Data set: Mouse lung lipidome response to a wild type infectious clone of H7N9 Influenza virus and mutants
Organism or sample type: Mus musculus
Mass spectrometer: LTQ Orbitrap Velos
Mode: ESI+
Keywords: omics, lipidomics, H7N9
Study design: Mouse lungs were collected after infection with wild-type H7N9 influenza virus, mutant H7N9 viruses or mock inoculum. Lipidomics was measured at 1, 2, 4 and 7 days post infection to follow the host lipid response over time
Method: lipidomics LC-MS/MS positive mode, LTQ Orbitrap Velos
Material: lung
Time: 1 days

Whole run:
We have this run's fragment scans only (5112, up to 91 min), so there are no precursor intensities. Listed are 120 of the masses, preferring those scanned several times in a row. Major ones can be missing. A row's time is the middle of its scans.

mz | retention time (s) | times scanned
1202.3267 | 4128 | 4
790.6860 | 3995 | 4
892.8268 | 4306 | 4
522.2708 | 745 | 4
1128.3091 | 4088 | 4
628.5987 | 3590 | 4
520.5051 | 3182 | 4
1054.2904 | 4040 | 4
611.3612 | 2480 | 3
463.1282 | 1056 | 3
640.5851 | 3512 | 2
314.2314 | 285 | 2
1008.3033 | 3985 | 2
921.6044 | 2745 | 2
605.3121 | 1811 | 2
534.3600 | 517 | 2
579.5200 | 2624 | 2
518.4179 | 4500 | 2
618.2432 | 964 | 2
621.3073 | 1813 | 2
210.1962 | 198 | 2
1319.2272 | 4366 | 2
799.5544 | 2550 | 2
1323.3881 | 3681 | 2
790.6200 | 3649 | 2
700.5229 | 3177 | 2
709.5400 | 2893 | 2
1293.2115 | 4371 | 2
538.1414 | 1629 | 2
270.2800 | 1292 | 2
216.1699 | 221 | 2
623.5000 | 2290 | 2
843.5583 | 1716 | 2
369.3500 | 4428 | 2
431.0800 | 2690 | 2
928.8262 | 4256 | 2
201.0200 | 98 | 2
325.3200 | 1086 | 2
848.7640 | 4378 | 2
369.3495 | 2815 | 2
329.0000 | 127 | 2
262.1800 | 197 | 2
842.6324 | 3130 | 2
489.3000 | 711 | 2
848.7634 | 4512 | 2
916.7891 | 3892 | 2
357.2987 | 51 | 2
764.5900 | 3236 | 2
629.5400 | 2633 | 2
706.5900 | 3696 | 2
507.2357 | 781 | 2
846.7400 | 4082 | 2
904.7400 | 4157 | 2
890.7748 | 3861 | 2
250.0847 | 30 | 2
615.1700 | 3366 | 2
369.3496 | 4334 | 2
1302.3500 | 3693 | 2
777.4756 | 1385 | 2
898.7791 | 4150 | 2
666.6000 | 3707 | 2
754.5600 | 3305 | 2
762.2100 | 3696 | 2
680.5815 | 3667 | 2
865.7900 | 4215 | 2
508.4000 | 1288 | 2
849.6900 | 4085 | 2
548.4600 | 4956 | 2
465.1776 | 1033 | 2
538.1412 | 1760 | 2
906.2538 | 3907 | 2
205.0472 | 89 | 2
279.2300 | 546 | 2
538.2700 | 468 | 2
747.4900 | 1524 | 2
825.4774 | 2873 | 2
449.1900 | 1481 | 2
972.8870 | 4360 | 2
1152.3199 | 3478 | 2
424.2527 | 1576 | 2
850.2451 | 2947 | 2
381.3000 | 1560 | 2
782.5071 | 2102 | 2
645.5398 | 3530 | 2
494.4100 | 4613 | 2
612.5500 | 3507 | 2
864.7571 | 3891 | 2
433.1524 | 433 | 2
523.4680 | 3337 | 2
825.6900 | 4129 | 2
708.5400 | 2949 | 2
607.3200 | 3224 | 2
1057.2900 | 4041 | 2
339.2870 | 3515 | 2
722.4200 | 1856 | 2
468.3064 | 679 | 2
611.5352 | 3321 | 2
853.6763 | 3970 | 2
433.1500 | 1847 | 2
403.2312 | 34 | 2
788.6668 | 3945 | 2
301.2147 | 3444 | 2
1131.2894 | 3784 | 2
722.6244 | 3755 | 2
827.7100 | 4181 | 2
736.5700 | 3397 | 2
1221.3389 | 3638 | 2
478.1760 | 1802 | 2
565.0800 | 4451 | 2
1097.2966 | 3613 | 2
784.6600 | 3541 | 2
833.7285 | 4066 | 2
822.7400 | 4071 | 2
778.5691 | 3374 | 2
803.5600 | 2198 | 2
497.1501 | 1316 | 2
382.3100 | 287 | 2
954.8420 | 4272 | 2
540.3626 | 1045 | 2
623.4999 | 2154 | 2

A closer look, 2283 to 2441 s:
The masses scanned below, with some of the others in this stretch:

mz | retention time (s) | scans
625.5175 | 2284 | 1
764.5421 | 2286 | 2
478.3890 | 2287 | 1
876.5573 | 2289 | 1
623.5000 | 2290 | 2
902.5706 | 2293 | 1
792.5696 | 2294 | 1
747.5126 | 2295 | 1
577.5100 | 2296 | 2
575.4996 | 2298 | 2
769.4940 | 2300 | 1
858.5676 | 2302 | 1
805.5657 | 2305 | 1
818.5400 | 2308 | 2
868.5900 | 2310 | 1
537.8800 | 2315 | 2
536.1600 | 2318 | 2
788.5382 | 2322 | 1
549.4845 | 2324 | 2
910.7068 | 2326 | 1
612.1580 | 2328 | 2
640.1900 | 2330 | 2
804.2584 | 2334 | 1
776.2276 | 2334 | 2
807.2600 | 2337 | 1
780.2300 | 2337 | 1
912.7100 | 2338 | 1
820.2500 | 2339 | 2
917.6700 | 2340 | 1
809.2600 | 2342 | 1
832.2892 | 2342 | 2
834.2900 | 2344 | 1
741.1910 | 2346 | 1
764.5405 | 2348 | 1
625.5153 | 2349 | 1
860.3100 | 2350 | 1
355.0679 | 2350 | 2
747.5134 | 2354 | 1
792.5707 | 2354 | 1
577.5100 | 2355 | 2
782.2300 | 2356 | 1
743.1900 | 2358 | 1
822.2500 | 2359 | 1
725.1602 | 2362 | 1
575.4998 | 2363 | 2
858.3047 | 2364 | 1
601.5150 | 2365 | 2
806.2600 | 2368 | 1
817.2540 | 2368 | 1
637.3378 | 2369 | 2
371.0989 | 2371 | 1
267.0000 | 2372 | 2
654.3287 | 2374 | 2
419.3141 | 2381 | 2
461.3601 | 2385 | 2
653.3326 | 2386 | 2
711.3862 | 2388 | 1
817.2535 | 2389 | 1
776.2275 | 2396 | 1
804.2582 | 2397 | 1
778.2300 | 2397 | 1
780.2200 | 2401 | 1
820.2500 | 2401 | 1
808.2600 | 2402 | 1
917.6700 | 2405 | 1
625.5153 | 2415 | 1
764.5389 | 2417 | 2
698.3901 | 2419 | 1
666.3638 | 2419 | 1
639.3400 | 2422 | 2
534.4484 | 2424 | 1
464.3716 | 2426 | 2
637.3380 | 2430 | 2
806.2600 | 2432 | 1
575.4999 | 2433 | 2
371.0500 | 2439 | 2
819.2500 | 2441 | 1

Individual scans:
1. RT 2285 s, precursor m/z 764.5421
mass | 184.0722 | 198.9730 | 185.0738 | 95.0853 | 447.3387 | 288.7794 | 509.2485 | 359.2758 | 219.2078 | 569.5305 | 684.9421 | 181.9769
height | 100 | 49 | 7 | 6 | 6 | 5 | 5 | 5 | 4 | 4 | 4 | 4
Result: Probably PS 34:0, C40H78NO10P, as [M+H]+.
Annotated peaks:
509.2485 C23H42O10P+
184.0722 C5H15NO4P+
95.0853 C7H11+

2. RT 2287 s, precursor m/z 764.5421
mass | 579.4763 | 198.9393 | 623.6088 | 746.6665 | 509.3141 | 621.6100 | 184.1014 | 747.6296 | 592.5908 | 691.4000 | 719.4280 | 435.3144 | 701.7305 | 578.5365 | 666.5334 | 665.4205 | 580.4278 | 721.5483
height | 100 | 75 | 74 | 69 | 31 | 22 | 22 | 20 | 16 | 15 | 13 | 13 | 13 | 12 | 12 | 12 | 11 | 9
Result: Best ion formula, uncertain: C40H79NO10P+. A better scan would help confirm this. Some main peaks are unassigned, so the spectrum may be mixed.

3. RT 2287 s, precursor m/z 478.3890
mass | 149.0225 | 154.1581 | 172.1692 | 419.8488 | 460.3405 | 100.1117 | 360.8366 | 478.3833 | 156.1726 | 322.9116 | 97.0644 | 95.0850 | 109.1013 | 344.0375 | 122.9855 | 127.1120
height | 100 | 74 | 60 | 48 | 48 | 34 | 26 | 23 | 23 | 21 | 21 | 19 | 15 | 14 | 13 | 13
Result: Best ion formula, uncertain: C29H52NO4+. A better scan would help confirm this.
Annotated peaks:
478.3833 precursor
172.1692 C10H22NO+
154.1581 C10H20N+
149.0225 C8H5O3+
127.1120 C8H15O+
109.1013 C8H13+
97.0644 C6H9O+
95.0850 C7H11+

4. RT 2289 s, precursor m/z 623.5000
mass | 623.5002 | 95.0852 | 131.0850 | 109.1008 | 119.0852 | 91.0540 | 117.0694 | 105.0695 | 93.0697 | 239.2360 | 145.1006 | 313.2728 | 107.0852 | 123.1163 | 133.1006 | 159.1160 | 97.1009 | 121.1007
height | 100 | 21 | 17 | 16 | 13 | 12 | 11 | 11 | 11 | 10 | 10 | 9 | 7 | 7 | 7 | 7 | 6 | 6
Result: Likely formula C41H68O5 ([M+H-H2O]+, ion C41H67O4+). Likely class: Glycerolipids.
Annotated peaks:
623.5002 precursor
313.2728 C19H37O3+
239.2360 C16H31O+
159.1160 C12H15+
145.1006 C11H13+
133.1006 C10H13+
131.0850 C10H11+
123.1163 C9H15+
121.1007 C9H13+
119.0852 C9H11+
117.0694 C9H9+
109.1008 C8H13+
107.0852 C8H11+
105.0695 C8H9+
97.1009 C7H13+
95.0852 C7H11+
93.0697 C7H9+
91.0540 C7H7+

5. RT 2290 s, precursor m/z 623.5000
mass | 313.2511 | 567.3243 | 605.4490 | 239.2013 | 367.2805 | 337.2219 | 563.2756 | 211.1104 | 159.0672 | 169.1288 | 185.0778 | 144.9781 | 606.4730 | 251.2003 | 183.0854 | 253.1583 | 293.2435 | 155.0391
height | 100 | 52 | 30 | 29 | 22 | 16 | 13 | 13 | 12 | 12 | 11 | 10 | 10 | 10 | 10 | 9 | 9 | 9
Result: Best ion formula, uncertain: C41H67O4+.

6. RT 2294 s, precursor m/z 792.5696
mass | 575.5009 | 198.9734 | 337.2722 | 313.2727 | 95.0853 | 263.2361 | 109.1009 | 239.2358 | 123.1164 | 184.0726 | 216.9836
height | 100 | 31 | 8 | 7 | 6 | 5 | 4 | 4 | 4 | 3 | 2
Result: Best ion formula, uncertain: C42H83NO10P+.
Annotated peaks:
575.5009 C37H67O4+
337.2722 C21H37O3+
313.2727 C19H37O3+
263.2361 C18H31O+
239.2358 C16H31O+
109.1009 C8H13+
95.0853 C7H11+

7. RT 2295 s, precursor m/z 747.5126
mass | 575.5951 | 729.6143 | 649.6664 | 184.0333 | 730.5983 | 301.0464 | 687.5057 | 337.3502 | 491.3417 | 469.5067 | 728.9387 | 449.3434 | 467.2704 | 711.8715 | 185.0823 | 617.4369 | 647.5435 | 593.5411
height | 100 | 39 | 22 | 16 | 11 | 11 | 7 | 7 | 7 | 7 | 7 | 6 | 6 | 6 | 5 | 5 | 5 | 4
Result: Best ion formula, uncertain: C40H76O10P+. Another ion of the same compound would help confirm this. Some main peaks are unassigned, so the spectrum may be mixed.

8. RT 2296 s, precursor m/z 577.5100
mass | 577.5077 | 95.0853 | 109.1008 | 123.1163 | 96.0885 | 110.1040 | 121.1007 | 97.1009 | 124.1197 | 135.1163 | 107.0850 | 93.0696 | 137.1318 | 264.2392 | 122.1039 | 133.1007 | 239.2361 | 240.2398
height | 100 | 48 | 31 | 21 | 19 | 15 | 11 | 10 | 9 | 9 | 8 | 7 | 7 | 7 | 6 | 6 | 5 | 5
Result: Low-mass fragments fit 137.1318 C10H17+, 135.1163 C10H15+, 133.1007 C10H13+, 123.1163 C9H15+, 121.1007 C9H13+, 109.1008 C8H13+, 107.0850 C8H11+, 97.1009 C7H13+, 95.0853 C7H11+, 93.0696 C7H9+. No confident formula. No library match.

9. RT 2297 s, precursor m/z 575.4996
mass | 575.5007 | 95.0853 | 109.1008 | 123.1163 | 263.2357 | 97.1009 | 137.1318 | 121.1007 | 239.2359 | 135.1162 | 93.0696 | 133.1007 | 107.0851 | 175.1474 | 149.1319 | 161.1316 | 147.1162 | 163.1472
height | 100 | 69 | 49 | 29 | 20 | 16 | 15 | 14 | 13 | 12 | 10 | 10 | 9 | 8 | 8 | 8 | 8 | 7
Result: Composition C37H67O4+; not identified further. Likely class: Glycerolipids.
Annotated peaks:
575.5007 precursor
263.2357 C18H31O+
239.2359 C16H31O+
175.1474 C13H19+
163.1472 C12H19+
161.1316 C12H17+
149.1319 C11H17+
147.1162 C11H15+
137.1318 C10H17+
135.1162 C10H15+
133.1007 C10H13+
123.1163 C9H15+
121.1007 C9H13+
109.1008 C8H13+
107.0851 C8H11+
97.1009 C7H13+
95.0853 C7H11+
93.0696 C7H9+

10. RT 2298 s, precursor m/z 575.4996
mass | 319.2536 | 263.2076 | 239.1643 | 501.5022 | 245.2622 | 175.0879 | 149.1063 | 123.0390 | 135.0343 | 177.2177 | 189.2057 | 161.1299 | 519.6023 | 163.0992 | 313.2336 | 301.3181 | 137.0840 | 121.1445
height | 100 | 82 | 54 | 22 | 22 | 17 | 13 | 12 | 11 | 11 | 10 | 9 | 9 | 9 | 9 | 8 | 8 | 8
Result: Composition C37H67O4+; not identified further. A better scan would help confirm this. Some main peaks are unassigned, so the spectrum may be mixed.

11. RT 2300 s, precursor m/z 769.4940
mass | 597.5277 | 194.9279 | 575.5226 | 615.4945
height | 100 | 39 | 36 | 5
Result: Composition C40H75NaO10P+; not identified further. A better scan would help confirm this.

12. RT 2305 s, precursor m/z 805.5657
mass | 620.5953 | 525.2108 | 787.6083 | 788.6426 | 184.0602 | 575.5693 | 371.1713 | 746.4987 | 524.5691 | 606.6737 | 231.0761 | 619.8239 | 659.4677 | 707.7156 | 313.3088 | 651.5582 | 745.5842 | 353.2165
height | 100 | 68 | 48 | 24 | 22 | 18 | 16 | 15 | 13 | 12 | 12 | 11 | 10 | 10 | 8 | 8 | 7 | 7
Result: Best ion formula, uncertain: C42H82N2O10P+.

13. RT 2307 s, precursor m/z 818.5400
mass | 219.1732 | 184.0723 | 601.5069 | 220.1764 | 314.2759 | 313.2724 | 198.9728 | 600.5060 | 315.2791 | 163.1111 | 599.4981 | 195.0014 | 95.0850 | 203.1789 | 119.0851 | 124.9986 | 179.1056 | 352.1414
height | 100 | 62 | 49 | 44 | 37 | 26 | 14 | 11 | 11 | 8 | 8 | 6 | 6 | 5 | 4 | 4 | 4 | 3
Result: Low-mass fragments fit 163.1111 C11H15O+, 95.0850 C7H11+. No confident formula. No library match.

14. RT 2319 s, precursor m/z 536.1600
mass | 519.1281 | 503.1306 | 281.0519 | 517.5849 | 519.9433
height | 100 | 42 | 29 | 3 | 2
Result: Reads as siloxane background ion. A better scan would help confirm this.

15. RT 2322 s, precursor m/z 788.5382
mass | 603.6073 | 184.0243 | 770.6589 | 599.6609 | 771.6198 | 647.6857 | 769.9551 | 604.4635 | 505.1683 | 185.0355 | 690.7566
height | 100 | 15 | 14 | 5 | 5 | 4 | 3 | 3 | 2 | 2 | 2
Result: Best ion formula, uncertain: C42H79NO10P+. Likely class: Glycerophospholipids.
Annotated peaks:
603.6073 C41H79O2+
184.0243 C7H6NO5+

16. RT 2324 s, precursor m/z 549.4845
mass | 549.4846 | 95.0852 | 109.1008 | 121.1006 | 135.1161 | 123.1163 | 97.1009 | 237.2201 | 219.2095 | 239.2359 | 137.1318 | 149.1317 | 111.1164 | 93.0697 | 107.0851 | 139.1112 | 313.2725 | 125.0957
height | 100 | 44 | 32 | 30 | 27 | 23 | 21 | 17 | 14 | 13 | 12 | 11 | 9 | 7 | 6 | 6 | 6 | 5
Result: Composition C35H65O4+; not identified further. Likely class: Glycerolipids.
Annotated peaks:
549.4846 precursor
313.2725 C19H37O3+
239.2359 C16H31O+
237.2201 C16H29O+
219.2095 C16H27+
149.1317 C11H17+
139.1112 C9H15O+
137.1318 C10H17+
135.1161 C10H15+
125.0957 C8H13O+
123.1163 C9H15+
121.1006 C9H13+
111.1164 C8H15+
109.1008 C8H13+
107.0851 C8H11+
97.1009 C7H13+
95.0852 C7H11+
93.0697 C7H9+

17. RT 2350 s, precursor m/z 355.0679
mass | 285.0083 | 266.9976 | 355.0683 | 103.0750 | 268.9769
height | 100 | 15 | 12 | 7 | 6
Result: Reads as siloxane background ion.

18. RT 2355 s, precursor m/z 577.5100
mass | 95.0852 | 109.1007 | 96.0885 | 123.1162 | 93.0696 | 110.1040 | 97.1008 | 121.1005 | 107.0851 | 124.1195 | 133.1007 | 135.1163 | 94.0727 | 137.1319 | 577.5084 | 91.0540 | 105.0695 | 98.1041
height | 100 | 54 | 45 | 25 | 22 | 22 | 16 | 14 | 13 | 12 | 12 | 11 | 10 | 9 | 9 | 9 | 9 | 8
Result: Low-mass fragments fit 137.1319 C10H17+, 135.1163 C10H15+, 133.1007 C10H13+, 123.1162 C9H15+, 121.1005 C9H13+, 109.1007 C8H13+, 107.0851 C8H11+, 105.0695 C8H9+, 97.1008 C7H13+, 95.0852 C7H11+, 93.0696 C7H9+, 91.0540 C7H7+. No confident formula. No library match.

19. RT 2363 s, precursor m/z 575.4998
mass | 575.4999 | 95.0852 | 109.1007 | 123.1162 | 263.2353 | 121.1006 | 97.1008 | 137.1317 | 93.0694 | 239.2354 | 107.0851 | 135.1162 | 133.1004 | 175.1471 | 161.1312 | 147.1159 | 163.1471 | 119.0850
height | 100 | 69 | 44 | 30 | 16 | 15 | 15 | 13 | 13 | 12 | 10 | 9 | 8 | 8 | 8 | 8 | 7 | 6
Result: Composition C37H67O4+; not identified further. Likely class: Glycerolipids.
Annotated peaks:
575.4999 precursor
263.2353 C18H31O+
239.2354 C16H31O+
175.1471 C13H19+
163.1471 C12H19+
161.1312 C12H17+
147.1159 C11H15+
137.1317 C10H17+
135.1162 C10H15+
133.1004 C10H13+
123.1162 C9H15+
121.1006 C9H13+
119.0850 C9H11+
109.1007 C8H13+
107.0851 C8H11+
97.1008 C7H13+
95.0852 C7H11+
93.0694 C7H9+

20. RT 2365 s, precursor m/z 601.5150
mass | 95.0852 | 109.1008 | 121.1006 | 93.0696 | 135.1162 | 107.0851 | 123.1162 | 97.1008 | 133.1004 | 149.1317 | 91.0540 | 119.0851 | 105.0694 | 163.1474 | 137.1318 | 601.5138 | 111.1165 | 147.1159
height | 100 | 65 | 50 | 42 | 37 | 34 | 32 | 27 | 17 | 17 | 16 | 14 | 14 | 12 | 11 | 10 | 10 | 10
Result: Likely formula C39H70O5 ([M+H-H2O]+, ion C39H69O4+). Likely class: Glycerolipids.
Annotated peaks:
601.5138 precursor
163.1474 C12H19+
149.1317 C11H17+
147.1159 C11H15+
137.1318 C10H17+
135.1162 C10H15+
133.1004 C10H13+
123.1162 C9H15+
121.1006 C9H13+
119.0851 C9H11+
111.1165 C8H15+
109.1008 C8H13+
107.0851 C8H11+
105.0694 C8H9+
97.1008 C7H13+
95.0852 C7H11+
93.0696 C7H9+
91.0540 C7H7+

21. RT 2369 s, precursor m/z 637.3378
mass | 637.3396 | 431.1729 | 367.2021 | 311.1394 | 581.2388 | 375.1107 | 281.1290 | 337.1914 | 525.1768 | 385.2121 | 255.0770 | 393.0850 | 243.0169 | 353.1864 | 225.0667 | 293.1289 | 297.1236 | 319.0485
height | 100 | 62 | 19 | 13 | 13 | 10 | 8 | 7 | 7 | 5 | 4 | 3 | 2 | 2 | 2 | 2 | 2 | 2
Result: Ranked ion formulas (unconfirmed): C34H55O7P2+, score 0.29. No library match.

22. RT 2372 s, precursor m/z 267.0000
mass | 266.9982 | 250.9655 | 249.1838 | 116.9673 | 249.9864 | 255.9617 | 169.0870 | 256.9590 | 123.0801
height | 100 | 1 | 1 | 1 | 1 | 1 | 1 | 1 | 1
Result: Reads as inorganic or metal-containing ion.

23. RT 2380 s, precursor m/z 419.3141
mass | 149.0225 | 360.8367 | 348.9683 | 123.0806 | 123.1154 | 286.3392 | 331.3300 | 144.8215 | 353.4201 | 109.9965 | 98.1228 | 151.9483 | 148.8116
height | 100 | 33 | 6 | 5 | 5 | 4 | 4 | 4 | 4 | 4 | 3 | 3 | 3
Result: Likely formula C26H42O4 ([M+H]+, ion C26H43O4+). Likely class: Benzene and substituted derivatives. A better scan would help confirm this.
Annotated peaks:
149.0225 C8H5O3+
123.1154 C9H15+
123.0806 C8H11O+
Ranked candidates for C26H42O4 [M+H]+:
22% Diisononyl phthalate, CC(C)CCCCCCOC(=O)c1ccccc1C(=O)OCCCCCCC(C)C
4% 2-O-(5-methylhexyl) 1-O-undecyl benzene-1,2-dicarboxylate, CCCCCCCCCCCOC(=O)c1ccccc1C(=O)OCCCCC(C)C
4% Octyl decyl phthalate, CCCCCCCCCCOC(=O)c1ccccc1C(=O)OCCCCCCCC
3% 1-O-dodecyl 2-O-(4-methylpentyl) benzene-1,2-dicarboxylate, CCCCCCCCCCCCOC(=O)c1ccccc1C(=O)OCCCC(C)C
67% not listed

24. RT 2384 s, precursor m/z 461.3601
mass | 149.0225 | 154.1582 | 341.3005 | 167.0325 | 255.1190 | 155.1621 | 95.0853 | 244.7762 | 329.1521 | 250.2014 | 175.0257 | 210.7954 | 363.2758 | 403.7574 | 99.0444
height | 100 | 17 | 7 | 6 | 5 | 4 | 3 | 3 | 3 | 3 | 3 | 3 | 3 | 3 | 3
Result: Best ion formula, uncertain: C29H49O4+. Another ion of the same compound would help confirm this.
Annotated peaks:
167.0325 C8H7O4+
149.0225 C8H5O3+

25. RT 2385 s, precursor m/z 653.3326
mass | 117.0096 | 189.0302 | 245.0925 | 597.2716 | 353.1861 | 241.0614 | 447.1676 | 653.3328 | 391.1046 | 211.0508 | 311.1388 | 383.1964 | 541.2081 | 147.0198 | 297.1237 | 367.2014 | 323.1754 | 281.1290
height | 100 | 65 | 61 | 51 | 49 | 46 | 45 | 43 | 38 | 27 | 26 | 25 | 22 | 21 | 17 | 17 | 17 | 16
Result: Best ion formula, uncertain: C34H55O8P2+.
Annotated peaks:
653.3328 precursor
597.2716 C30H47O8P2+ (C4H8 lost)
541.2081 C26H39O8P2+
447.1676 C20H33O7P2+
391.1046 C16H25O7P2+
383.1964 C20H32O5P+
367.2014 C20H32O4P+
353.1861 C19H30O4P+
323.1754 C18H28O3P+
311.1388 C16H24O4P+
297.1237 C15H22O4P+
281.1290 C15H22O3P+
245.0925 C11H18O4P+
241.0614 C11H14O4P+
211.0508 C10H12O3P+
189.0302 C7H10O4P+
147.0198 C5H8O3P+

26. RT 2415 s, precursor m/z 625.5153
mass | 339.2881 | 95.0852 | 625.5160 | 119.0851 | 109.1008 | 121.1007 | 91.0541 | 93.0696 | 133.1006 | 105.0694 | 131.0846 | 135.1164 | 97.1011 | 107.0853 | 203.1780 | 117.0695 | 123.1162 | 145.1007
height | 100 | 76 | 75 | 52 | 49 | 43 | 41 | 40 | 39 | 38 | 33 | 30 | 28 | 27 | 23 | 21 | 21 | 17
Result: Likely formula C41H70O5 ([M+H-H2O]+, ion C41H69O4+). Likely class: Glycerolipids.
Annotated peaks:
625.5160 precursor
339.2881 C21H39O3+
203.1780 C15H23+
145.1007 C11H13+
135.1164 C10H15+
133.1006 C10H13+
131.0846 C10H11+
123.1162 C9H15+
121.1007 C9H13+
119.0851 C9H11+
117.0695 C9H9+
109.1008 C8H13+
107.0853 C8H11+
105.0694 C8H9+
97.1011 C7H13+
95.0852 C7H11+
93.0696 C7H9+
91.0541 C7H7+

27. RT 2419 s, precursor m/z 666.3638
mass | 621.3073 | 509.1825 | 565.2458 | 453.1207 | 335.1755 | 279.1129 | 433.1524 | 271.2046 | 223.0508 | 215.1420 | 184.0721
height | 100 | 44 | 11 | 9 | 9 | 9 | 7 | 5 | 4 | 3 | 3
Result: Neutral losses: C2H7N to 621.3073. Ranked ion formulas (unconfirmed): C29H57NNaO14+, score 0.16. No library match.

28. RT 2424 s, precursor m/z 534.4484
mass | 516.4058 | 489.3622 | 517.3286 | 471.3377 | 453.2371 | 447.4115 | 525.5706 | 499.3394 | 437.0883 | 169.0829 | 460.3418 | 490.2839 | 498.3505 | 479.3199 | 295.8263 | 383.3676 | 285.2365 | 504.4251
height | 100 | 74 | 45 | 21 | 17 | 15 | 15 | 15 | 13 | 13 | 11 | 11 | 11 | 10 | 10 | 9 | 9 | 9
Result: Best ion formula, uncertain: C33H60NO4+. Some main peaks are unassigned, so the spectrum may be mixed.

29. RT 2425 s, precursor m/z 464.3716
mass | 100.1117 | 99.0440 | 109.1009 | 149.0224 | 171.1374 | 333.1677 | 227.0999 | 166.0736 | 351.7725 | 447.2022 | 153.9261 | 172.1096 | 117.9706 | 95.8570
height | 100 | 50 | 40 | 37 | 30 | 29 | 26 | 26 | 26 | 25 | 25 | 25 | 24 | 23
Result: Composition C28H50NO4+; not identified further.
Annotated peaks:
171.1374 C10H19O2+
149.0224 C8H5O3+
109.1009 C8H13+
99.0440 C5H7O2+

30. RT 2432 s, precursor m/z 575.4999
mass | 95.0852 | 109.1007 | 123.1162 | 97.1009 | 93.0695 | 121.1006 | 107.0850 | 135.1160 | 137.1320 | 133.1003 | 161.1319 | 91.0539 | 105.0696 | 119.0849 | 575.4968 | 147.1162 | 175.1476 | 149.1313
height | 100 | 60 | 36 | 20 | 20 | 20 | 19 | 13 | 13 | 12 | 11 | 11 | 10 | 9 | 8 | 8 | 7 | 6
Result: Composition C37H67O4+; not identified further. Likely class: Glycerolipids.
Annotated peaks:
575.4968 precursor
175.1476 C13H19+
161.1319 C12H17+
149.1313 C11H17+
147.1162 C11H15+
137.1320 C10H17+
135.1160 C10H15+
133.1003 C10H13+
123.1162 C9H15+
121.1006 C9H13+
119.0849 C9H11+
109.1007 C8H13+
107.0850 C8H11+
105.0696 C8H9+
97.1009 C7H13+
95.0852 C7H11+
93.0695 C7H9+
91.0539 C7H7+

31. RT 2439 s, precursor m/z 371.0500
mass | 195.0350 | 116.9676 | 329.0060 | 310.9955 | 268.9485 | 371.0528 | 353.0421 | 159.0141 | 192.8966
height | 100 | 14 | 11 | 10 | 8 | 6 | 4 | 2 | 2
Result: Ranked ion formulas (unconfirmed): C15H16FN2O4S2+, score 0.36. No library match.

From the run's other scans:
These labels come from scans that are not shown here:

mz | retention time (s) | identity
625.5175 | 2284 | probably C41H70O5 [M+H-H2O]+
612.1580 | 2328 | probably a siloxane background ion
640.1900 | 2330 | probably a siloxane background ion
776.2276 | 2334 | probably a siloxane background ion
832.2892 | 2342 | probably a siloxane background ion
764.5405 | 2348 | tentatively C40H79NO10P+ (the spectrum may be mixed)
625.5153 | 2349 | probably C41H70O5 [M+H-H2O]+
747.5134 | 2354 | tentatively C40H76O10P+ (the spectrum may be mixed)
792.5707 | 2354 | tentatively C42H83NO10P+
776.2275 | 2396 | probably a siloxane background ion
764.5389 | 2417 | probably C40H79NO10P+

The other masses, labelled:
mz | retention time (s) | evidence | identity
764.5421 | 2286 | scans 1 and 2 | likely PS 34:0, C40H78NO10P [M+H]+
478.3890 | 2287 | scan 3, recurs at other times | tentatively C29H52NO4+ (perhaps background, or a peak's tail)
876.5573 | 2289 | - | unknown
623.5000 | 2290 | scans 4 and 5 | probably C41H68O5 [M+H-H2O]+
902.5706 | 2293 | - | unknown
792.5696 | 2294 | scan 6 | tentatively C42H83NO10P+
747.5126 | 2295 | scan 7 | tentatively C40H76O10P+ (the spectrum may be mixed)
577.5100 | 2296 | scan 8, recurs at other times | unknown (perhaps background, or a peak's tail)
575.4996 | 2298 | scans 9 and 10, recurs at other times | C37H67O4+ (perhaps background, or a peak's tail)
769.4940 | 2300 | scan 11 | probably C40H75NaO10P+
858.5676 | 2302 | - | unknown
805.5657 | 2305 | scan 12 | tentatively C42H82N2O10P+
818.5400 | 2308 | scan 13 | unknown
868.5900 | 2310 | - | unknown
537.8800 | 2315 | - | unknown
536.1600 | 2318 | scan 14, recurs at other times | probably a siloxane background ion (perhaps background, or a peak's tail)
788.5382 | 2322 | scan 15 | tentatively C42H79NO10P+
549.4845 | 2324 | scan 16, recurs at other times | C35H65O4+ (perhaps background, or a peak's tail)
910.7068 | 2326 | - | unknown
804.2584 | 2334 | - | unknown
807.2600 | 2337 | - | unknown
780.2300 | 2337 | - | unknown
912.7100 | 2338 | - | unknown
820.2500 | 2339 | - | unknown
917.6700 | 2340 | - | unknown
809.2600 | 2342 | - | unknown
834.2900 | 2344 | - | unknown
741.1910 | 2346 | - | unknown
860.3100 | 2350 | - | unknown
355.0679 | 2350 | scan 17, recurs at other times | probably a siloxane background ion (perhaps background, or a peak's tail)
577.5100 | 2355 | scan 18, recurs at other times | unknown (perhaps background, or a peak's tail)
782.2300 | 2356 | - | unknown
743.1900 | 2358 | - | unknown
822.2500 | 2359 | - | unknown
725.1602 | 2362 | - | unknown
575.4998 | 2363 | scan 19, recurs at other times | C37H67O4+ (perhaps background, or a peak's tail)
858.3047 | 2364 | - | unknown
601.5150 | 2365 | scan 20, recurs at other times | probably C39H70O5 [M+H-H2O]+ (perhaps background, or a peak's tail)
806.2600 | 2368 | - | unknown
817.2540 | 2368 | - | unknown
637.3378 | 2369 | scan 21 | unknown
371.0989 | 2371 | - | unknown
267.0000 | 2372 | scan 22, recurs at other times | probably an inorganic or metal-containing ion (perhaps background, or a peak's tail)
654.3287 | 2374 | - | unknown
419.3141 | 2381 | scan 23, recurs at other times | probably C26H42O4 [M+H]+ (perhaps background, or a peak's tail)
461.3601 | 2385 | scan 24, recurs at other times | tentatively C29H49O4+ (perhaps background, or a peak's tail)
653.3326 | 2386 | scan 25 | tentatively C34H55O8P2+
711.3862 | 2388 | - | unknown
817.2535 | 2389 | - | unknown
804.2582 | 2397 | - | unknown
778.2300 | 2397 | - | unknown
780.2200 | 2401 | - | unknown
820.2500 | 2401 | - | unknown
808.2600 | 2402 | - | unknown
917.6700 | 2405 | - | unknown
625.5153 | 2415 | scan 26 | probably C41H70O5 [M+H-H2O]+
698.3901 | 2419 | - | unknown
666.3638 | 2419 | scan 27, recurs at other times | unknown (perhaps background, or a peak's tail)
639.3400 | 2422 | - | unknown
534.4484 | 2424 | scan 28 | tentatively C33H60NO4+ (the spectrum may be mixed)
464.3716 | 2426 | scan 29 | C28H50NO4+
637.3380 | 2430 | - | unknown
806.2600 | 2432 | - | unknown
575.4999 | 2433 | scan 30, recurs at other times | C37H67O4+ (perhaps background, or a peak's tail)
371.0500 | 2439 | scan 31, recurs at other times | unknown (perhaps background, or a peak's tail)
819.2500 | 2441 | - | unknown